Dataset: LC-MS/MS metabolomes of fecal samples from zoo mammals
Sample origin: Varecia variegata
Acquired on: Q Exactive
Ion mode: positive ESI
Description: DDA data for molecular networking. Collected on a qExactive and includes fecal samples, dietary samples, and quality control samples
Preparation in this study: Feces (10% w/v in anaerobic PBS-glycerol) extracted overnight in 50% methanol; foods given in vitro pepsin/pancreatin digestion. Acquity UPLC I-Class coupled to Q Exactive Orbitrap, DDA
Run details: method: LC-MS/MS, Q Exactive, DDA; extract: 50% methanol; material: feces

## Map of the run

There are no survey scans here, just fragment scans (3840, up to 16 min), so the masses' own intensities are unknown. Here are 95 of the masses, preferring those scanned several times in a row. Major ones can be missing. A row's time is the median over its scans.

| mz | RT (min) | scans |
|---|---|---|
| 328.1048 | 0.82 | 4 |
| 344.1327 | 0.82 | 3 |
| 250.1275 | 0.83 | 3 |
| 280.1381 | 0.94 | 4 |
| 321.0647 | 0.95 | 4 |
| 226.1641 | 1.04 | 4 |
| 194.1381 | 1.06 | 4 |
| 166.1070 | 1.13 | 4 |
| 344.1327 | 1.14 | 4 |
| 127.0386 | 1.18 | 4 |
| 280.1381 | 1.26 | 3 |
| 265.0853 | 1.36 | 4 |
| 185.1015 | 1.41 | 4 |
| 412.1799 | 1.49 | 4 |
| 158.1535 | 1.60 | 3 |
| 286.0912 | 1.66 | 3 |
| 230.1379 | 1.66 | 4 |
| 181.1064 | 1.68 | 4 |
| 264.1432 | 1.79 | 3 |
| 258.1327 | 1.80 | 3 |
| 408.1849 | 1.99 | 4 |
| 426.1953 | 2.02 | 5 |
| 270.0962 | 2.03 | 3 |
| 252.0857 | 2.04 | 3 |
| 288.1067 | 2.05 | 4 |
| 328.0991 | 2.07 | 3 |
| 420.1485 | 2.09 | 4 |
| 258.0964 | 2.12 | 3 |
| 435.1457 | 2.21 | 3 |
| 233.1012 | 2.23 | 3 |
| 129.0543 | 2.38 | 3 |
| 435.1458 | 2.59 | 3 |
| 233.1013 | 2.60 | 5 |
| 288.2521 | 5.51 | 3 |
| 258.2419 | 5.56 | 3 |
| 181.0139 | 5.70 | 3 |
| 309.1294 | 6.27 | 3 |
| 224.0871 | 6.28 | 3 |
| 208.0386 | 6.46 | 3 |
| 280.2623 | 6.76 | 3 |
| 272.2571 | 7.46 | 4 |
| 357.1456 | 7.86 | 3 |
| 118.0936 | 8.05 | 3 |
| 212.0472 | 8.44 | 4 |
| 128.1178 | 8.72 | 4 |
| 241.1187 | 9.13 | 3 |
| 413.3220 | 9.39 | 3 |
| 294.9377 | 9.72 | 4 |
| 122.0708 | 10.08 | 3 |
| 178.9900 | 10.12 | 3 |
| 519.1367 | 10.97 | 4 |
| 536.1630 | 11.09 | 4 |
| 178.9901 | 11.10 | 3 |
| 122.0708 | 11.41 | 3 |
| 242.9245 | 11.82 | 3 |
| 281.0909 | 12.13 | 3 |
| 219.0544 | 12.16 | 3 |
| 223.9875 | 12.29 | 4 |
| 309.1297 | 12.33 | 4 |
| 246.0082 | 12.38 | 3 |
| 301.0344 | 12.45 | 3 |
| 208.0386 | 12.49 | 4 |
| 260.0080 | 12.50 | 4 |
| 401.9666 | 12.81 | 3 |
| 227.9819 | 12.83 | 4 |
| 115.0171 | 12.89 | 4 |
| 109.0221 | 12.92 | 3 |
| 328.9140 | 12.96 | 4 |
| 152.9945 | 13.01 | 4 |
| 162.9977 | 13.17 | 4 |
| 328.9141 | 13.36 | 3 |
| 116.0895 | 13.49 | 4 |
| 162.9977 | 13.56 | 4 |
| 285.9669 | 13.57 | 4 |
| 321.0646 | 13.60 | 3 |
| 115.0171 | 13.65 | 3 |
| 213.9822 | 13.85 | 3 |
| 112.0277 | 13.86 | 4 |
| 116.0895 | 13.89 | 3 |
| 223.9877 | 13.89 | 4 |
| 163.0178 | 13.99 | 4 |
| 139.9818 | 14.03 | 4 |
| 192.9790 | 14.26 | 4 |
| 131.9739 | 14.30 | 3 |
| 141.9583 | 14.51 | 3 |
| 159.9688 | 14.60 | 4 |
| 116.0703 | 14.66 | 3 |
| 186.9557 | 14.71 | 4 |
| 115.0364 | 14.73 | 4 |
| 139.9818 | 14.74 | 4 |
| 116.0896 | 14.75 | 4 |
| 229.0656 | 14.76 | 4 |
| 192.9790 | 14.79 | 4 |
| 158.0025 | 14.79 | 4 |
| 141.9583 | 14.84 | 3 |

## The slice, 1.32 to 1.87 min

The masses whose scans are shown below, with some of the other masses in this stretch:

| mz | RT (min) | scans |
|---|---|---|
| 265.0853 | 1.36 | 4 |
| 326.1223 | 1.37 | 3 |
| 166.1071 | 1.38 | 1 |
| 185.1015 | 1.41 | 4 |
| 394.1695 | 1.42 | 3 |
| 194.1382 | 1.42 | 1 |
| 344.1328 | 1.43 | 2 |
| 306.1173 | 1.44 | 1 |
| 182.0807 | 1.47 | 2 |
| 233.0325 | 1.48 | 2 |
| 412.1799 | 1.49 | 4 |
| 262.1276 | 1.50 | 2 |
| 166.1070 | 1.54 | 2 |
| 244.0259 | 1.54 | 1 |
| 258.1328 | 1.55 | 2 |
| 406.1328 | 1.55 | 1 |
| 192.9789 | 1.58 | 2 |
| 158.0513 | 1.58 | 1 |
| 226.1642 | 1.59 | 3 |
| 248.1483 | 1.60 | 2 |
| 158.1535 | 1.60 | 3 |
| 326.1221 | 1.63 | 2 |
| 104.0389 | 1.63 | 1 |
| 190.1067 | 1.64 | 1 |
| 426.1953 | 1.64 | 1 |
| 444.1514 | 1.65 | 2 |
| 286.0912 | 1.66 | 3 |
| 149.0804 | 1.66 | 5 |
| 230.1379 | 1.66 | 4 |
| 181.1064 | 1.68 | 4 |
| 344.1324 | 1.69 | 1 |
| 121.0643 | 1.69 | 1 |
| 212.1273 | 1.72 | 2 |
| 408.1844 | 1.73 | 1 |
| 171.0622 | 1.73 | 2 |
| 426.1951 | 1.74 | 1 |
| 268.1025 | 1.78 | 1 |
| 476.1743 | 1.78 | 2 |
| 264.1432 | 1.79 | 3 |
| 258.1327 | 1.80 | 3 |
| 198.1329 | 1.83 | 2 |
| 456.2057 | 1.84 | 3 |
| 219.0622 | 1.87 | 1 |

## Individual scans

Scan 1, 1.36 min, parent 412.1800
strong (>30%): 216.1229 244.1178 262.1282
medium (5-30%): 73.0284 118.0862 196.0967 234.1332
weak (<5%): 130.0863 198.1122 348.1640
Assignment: Ion formula C16H30NO11+; adduct and structure open. Confidence 0.97. Likely class: Carboxylic acids and derivatives.
Peak formulas, by exact mass: 73.0284: C3H5O2+; 118.0862: C5H12NO2+; 130.0863: C6H12NO2+; 196.0967: C10H14NO3+; 198.1122: C10H16NO3+; 216.1229: C10H18NO4+; 234.1332: C10H20NO5+; 244.1178: C11H18NO5+; 262.1282: C11H20NO6+; 348.1640: C15H26NO8+

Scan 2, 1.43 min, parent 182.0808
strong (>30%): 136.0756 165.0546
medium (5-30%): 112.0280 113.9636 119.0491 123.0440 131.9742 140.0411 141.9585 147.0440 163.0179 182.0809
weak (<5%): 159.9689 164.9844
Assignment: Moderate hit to Tyrosine, NC(Cc1ccc(O)cc1)C(=O)O; C9H11NO3 as [M+H]+. The formula is firmer than the structure. (Organic acids and derivatives / Carboxylic acids and derivatives).
Peak formulas, by exact mass: 119.0491: C8H7O+; 123.0440: C7H7O2+; 136.0756: C8H10NO+; 147.0440: C9H7O2+; 165.0546: C9H9O3+; 182.0809: C9H12NO3+ (precursor)

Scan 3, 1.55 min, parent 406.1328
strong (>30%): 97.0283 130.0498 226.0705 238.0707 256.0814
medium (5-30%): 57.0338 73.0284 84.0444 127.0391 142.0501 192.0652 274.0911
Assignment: Ion formula C16H24NO11+; adduct and structure open. Confidence 0.95.
Peak formulas, by exact mass: 57.0338: C3H5O+; 73.0284: C3H5O2+; 84.0444: C4H6NO+; 97.0283: C5H5O2+; 127.0391: C6H7O3+; 130.0498: C5H8NO3+; 142.0501: C6H8NO3+; 192.0652: C10H10NO3+; 226.0705: C10H12NO5+; 238.0707: C11H12NO5+; 256.0814: C11H14NO6+; 274.0911: C11H16NO7+

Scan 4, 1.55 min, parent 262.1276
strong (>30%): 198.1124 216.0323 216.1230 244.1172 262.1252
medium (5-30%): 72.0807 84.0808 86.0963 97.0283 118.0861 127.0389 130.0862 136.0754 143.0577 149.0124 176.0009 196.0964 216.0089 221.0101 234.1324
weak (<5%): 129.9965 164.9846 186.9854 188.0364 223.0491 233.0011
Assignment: Ion formula C11H20NO6+; adduct and structure open. Confidence 0.99. Likely class: Carboxylic acids and derivatives.
Candidates for C11H21NO7 [M+H-H2O]+, with the chance of each: CC(C)C(NCC(=O)C(O)C(O)C(O)CO)C(=O)O 7%; N-(1-Deoxy-1-fructosyl)valine, CC(C)C(NCC1(O)OC(CO)C(O)C1O)C(=O)O 3%; other 90%
Peak formulas, by exact mass: 72.0807: C4H10N+; 84.0808: C5H10N+; 86.0963: C5H12N+; 97.0283: C5H5O2+; 118.0861: C5H12NO2+; 127.0389: C6H7O3+; 130.0862: C6H12NO2+; 136.0754: C8H10NO+; 196.0964: C10H14NO3+; 198.1124: C10H16NO3+; 216.1230: C10H18NO4+; 244.1172: C11H18NO5+

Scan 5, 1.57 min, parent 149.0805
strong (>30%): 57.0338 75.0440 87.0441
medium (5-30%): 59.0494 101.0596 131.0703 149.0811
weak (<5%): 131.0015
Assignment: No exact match. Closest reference: Ethylene glycol diglycidyl ether, C(COCC1CO1)OCC1CO1 ([M+H]+ 175.0965), shifted by -26.0157 (-C2H2). So [M+H]+ of C6H12O4. Suggests C2H2 fewer. The formula is firmer than the structure.
Peak formulas, by exact mass: 57.0338: C3H5O+; 59.0494: C3H7O+; 75.0440: C3H7O2+; 87.0441: C4H7O2+; 101.0596: C5H9O2+; 131.0703: C6H11O3+; 149.0811: C6H13O4+ (precursor)

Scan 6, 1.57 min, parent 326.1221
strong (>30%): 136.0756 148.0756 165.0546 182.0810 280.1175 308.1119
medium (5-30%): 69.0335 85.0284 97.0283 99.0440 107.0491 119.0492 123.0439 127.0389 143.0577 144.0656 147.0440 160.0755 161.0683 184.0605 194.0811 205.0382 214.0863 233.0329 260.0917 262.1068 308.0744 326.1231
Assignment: Ion formula C15H20NO7+; adduct and structure open. Confidence 1.00. Likely class: Carboxylic acids and derivatives.
Peak formulas, by exact mass: 69.0335: C4H5O+; 85.0284: C4H5O2+; 97.0283: C5H5O2+; 99.0440: C5H7O2+; 107.0491: C7H7O+; 119.0492: C8H7O+; 123.0439: C7H7O2+; 127.0389: C6H7O3+; 136.0756: C8H10NO+; 144.0656: C6H10NO3+; 147.0440: C9H7O2+; 148.0756: C9H10NO+; 160.0755: C10H10NO+; 165.0546: C9H9O3+; 182.0810: C9H12NO3+; 184.0605: C8H10NO4+; 194.0811: C10H12NO3+; 214.0863: C13H12NO2+; 260.0917: C14H14NO4+; 262.1068: C14H16NO4+; 280.1175: C14H18NO5+; 308.1119: C15H18NO6+; 326.1231: C15H20NO7+ (precursor)

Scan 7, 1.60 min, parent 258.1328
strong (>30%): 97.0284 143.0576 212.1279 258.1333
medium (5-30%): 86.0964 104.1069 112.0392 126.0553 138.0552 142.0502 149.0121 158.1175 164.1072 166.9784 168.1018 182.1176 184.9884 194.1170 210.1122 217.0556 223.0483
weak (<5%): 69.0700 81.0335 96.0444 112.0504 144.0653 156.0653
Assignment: Ion formula C12H20NO5+; adduct and structure open. Confidence 0.99. Likely class: Carboxylic acids and derivatives.
Peak formulas, by exact mass: 69.0700: C5H9+; 81.0335: C5H5O+; 86.0964: C5H12N+; 96.0444: C5H6NO+; 97.0284: C5H5O2+; 104.1069: C5H14NO+; 112.0392: C5H6NO2+; 126.0553: C6H8NO2+; 138.0552: C7H8NO2+; 142.0502: C6H8NO3+; 144.0653: C6H10NO3+; 156.0653: C7H10NO3+; 158.1175: C8H16NO2+; 164.1072: C10H14NO+; 168.1018: C9H14NO2+; 182.1176: C10H16NO2+; 194.1170: C11H16NO2+; 210.1122: C11H16NO3+; 212.1279: C11H18NO3+; 258.1333: C12H20NO5+ (precursor)

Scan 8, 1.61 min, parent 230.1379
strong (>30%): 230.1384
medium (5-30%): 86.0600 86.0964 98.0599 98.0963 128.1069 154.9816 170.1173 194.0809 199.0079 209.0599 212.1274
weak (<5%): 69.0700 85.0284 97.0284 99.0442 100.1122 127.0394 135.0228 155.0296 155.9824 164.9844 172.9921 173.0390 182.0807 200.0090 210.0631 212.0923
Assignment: Ion formula probably C11H20NO4+. Confidence 0.53.
Peak formulas, by exact mass: 69.0700: C5H9+; 85.0284: C4H5O2+; 86.0600: C4H8NO+; 86.0964: C5H12N+; 97.0284: C5H5O2+; 98.0599: C5H8NO+; 98.0963: C6H12N+; 99.0442: C5H7O2+; 100.1122: C6H14N+; 127.0394: C6H7O3+; 128.1069: C7H14NO+; 170.1173: C9H16NO2+; 182.0807: C9H12NO3+; 212.1274: C11H18NO3+; 230.1384: C11H20NO4+ (precursor)

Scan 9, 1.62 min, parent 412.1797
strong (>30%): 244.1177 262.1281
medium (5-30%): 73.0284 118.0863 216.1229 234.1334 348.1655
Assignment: Ion formula C16H30NO11+; adduct and structure open. Confidence 0.97. Likely class: Carboxylic acids and derivatives.
Peak formulas, by exact mass: 73.0284: C3H5O2+; 118.0863: C5H12NO2+; 216.1229: C10H18NO4+; 234.1334: C10H20NO5+; 244.1177: C11H18NO5+; 262.1281: C11H20NO6+; 348.1655: C15H26NO8+

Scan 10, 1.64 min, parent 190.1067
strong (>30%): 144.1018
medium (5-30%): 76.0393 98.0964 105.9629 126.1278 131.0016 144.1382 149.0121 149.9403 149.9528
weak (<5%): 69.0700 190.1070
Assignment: Ion formula C8H16NO4+; adduct and structure open. Confidence 0.99. Likely class: Carboxylic acids and derivatives.
Peak formulas, by exact mass: 69.0700: C5H9+; 76.0393: C2H6NO2+; 98.0964: C6H12N+; 144.1018: C7H14NO2+; 190.1070: C8H16NO4+ (precursor)

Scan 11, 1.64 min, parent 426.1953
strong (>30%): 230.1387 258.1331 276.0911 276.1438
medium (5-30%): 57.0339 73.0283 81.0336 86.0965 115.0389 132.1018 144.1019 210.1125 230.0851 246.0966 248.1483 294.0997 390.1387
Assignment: Likely formula C17H31NO11 ([M+H]+, ion C17H32NO11+). Confidence 0.95.
Peak formulas, by exact mass: 57.0339: C3H5O+; 73.0283: C3H5O2+; 81.0336: C5H5O+; 86.0965: C5H12N+; 115.0389: C5H7O3+; 132.1018: C6H14NO2+; 144.1019: C7H14NO2+; 210.1125: C11H16NO3+; 230.1387: C11H20NO4+; 246.0966: C10H16NO6+; 248.1483: C11H22NO5+; 258.1331: C12H20NO5+; 276.1438: C12H22NO6+

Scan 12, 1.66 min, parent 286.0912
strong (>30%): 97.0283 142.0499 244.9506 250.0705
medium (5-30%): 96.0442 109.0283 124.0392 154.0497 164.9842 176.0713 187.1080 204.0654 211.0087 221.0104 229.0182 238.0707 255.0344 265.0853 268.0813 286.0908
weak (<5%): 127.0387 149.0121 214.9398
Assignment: Ion formula C12H16NO7+; adduct and structure open. Confidence 0.99.
Peak formulas, by exact mass: 96.0442: C5H6NO+; 97.0283: C5H5O2+; 109.0283: C6H5O2+; 124.0392: C6H6NO2+; 127.0387: C6H7O3+; 142.0499: C6H8NO3+; 154.0497: C7H8NO3+; 176.0713: C10H10NO2+; 204.0654: C11H10NO3+; 238.0707: C11H12NO5+; 250.0705: C12H12NO5+; 268.0813: C12H14NO6+; 286.0908: C12H16NO7+ (precursor)

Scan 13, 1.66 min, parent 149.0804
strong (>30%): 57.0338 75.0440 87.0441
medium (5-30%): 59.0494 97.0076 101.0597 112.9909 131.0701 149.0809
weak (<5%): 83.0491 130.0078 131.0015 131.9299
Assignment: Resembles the [M+H]+ spectrum of Ethylene glycol diglycidyl ether (C(COCC1CO1)OCC1CO1, m/z 175.0965); the precursor differs by -C2H2. That gives C6H12O4 ([M+H]+). Treat the relationship as a lead only.
Peak formulas, by exact mass: 57.0338: C3H5O+; 59.0494: C3H7O+; 75.0440: C3H7O2+; 83.0491: C5H7O+; 87.0441: C4H7O2+; 101.0597: C5H9O2+; 131.0701: C6H11O3+; 149.0809: C6H13O4+ (precursor)

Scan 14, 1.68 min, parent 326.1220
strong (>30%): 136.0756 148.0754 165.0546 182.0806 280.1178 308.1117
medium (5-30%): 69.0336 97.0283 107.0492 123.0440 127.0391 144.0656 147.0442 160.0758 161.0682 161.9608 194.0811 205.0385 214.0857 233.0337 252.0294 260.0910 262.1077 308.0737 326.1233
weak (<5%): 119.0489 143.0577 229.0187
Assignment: Ion formula C15H20NO7+; adduct and structure open. Confidence 1.00. Likely class: Carboxylic acids and derivatives.
Peak formulas, by exact mass: 69.0336: C4H5O+; 97.0283: C5H5O2+; 107.0492: C7H7O+; 119.0489: C8H7O+; 123.0440: C7H7O2+; 127.0391: C6H7O3+; 136.0756: C8H10NO+; 144.0656: C6H10NO3+; 147.0442: C9H7O2+; 148.0754: C9H10NO+; 160.0758: C10H10NO+; 165.0546: C9H9O3+; 182.0806: C9H12NO3+; 194.0811: C10H12NO3+; 214.0857: C13H12NO2+; 260.0910: C14H14NO4+; 262.1077: C14H16NO4+; 280.1178: C14H18NO5+; 308.1117: C15H18NO6+; 326.1233: C15H20NO7+ (precursor)

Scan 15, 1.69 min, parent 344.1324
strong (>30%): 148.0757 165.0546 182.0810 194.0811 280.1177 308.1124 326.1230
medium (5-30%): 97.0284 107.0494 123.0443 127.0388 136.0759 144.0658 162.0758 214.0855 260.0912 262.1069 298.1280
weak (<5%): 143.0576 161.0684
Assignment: [M+H]+ of C15H21NO8; probably N-Fructosyl tyrosine, O=C(O)C(Cc1ccc(O)cc1)NCC1(O)OC(CO)C(O)C1O or a near isomer. Confidence 0.86.
Candidates for C15H21NO8 [M+H]+, with the chance of each: N-Fructosyl tyrosine, O=C(O)C(Cc1ccc(O)cc1)NCC1(O)OC(CO)C(O)C1O 26%; N-(1-deoxy-fructopyranos-1-yl)-tyrosine betaine, O=C(O)C(Cc1ccc(O)cc1)NCC1(O)OCC(O)C(O)C1O 15%; O=C(O)C(Cc1ccc(O)cc1)NCC(=O)C(O)C(O)C(O)CO 3%; other 56%
Peak formulas, by exact mass: 97.0284: C5H5O2+; 107.0494: C7H7O+; 123.0443: C7H7O2+; 127.0388: C6H7O3+; 136.0759: C8H10NO+; 144.0658: C6H10NO3+; 148.0757: C9H10NO+; 162.0758: C6H12NO4+; 165.0546: C9H9O3+; 182.0810: C9H12NO3+; 194.0811: C10H12NO3+; 214.0855: C13H12NO2+; 260.0912: C14H14NO4+; 262.1069: C14H16NO4+; 280.1177: C14H18NO5+; 298.1280: C14H20NO6+; 308.1124: C15H18NO6+; 326.1230: C15H20NO7+

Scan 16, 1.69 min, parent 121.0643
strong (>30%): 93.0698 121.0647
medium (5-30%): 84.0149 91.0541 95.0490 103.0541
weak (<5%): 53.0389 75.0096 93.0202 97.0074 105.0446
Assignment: Ion formula C8H9O+; adduct and structure open. Confidence 1.00.
Peak formulas, by exact mass: 53.0389: C4H5+; 91.0541: C7H7+; 93.0698: C7H9+; 95.0490: C6H7O+; 103.0541: C8H7+; 121.0647: C8H9O+ (precursor)

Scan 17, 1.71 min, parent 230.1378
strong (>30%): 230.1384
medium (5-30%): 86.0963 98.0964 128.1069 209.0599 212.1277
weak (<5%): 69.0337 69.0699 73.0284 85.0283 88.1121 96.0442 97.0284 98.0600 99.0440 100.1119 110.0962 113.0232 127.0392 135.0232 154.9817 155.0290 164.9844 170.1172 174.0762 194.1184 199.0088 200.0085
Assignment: Ion formula C11H20NO4+; adduct and structure open. Confidence 0.99.
Peak formulas, by exact mass: 69.0337: C4H5O+; 69.0699: C5H9+; 73.0284: C3H5O2+; 85.0283: C4H5O2+; 86.0963: C5H12N+; 88.1121: C5H14N+; 96.0442: C5H6NO+; 97.0284: C5H5O2+; 98.0600: C5H8NO+; 98.0964: C6H12N+; 99.0440: C5H7O2+; 100.1119: C6H14N+; 110.0962: C7H12N+; 113.0232: C5H5O3+; 127.0392: C6H7O3+; 128.1069: C7H14NO+; 170.1172: C9H16NO2+; 174.0762: C7H12NO4+; 194.1184: C11H16NO2+; 212.1277: C11H18NO3+; 230.1384: C11H20NO4+ (precursor)

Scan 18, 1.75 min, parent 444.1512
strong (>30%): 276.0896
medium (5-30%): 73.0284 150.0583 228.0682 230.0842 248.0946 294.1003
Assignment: Fragments with one fitting formula: 73.0284 C3H5O2+. Ranked ion formulas (unconfirmed): C16H30NO11S+ 0.18.

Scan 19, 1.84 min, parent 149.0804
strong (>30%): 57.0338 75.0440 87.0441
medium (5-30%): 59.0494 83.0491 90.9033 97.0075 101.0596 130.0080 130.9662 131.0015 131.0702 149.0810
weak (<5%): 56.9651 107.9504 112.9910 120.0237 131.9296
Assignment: Ion formula C6H13O4+; adduct and structure open. Confidence 1.00.
Peak formulas, by exact mass: 57.0338: C3H5O+; 59.0494: C3H7O+; 75.0440: C3H7O2+; 83.0491: C5H7O+; 87.0441: C4H7O2+; 101.0596: C5H9O2+; 131.0702: C6H11O3+; 149.0810: C6H13O4+ (precursor)

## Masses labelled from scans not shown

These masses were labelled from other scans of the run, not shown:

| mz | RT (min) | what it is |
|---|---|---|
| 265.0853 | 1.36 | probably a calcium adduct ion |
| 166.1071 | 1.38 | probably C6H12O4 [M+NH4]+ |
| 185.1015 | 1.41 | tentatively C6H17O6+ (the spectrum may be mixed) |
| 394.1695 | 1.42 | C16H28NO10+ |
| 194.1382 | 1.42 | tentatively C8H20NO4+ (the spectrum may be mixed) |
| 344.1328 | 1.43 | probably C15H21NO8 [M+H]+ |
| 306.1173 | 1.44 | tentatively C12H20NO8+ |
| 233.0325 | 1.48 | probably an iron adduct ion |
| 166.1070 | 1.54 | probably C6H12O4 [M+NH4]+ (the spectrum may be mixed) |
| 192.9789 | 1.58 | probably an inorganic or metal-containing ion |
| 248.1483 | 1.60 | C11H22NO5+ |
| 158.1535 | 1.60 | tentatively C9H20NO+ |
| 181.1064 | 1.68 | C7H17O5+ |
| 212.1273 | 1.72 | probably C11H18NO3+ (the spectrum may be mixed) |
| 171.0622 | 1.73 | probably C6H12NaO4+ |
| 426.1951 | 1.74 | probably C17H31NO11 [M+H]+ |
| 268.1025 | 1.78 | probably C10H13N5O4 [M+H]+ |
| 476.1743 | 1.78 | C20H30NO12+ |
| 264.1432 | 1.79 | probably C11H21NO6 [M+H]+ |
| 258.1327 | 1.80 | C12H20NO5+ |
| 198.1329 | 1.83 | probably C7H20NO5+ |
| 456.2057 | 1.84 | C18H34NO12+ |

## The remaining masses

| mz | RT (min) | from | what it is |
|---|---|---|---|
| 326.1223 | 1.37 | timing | probably [M+H-H2O]+ of the molecule that gives 344.1328 (C15H21NO8) |
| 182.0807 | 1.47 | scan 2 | tentatively Tyrosine or an isomer, C9H11NO3 [M+H]+ |
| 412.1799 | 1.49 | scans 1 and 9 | C16H30NO11+ |
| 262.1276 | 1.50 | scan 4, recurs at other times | C11H20NO6+ (perhaps background, or a peak's tail) |
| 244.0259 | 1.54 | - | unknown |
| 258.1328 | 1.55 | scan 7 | C12H20NO5+ |
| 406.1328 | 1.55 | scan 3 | C16H24NO11+ |
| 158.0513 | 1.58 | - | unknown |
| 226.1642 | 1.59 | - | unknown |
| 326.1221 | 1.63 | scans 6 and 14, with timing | probably [M+H-H2O]+ of the molecule that gives 344.1324 (likely N-Fructosyl tyrosine or an isomer) |
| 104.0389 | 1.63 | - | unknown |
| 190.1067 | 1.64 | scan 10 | C8H16NO4+ |
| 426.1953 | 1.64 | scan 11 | probably C17H31NO11 [M+H]+ |
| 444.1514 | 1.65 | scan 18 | unknown |
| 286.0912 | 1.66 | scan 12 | C12H16NO7+ |
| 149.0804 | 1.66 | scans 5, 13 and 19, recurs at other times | probably C6H12O4 [M+H]+ (perhaps background, or a peak's tail) |
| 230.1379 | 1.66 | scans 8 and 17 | tentatively C11H20NO4+ |
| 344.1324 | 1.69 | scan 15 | likely N-Fructosyl tyrosine or an isomer, C15H21NO8 [M+H]+ |
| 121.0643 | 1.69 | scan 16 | C8H9O+ |
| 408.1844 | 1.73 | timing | probably [M+H-H2O]+ of the molecule that gives 426.1951 (C17H31NO11) |
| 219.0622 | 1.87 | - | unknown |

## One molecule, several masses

- At 1.43 min, 2 masses probably come from one molecule, C15H21NO8: 344.1328 [M+H]+ and 326.1223 [M+H-H2O]+.
- At 1.69 min, 2 masses probably come from one molecule, likely N-Fructosyl tyrosine or an isomer (C15H21NO8): 344.1324 [M+H]+ and 326.1221 [M+H-H2O]+.
- At 1.74 min, 2 masses probably come from one molecule, C17H31NO11: 426.1951 [M+H]+ and 408.1844 [M+H-H2O]+.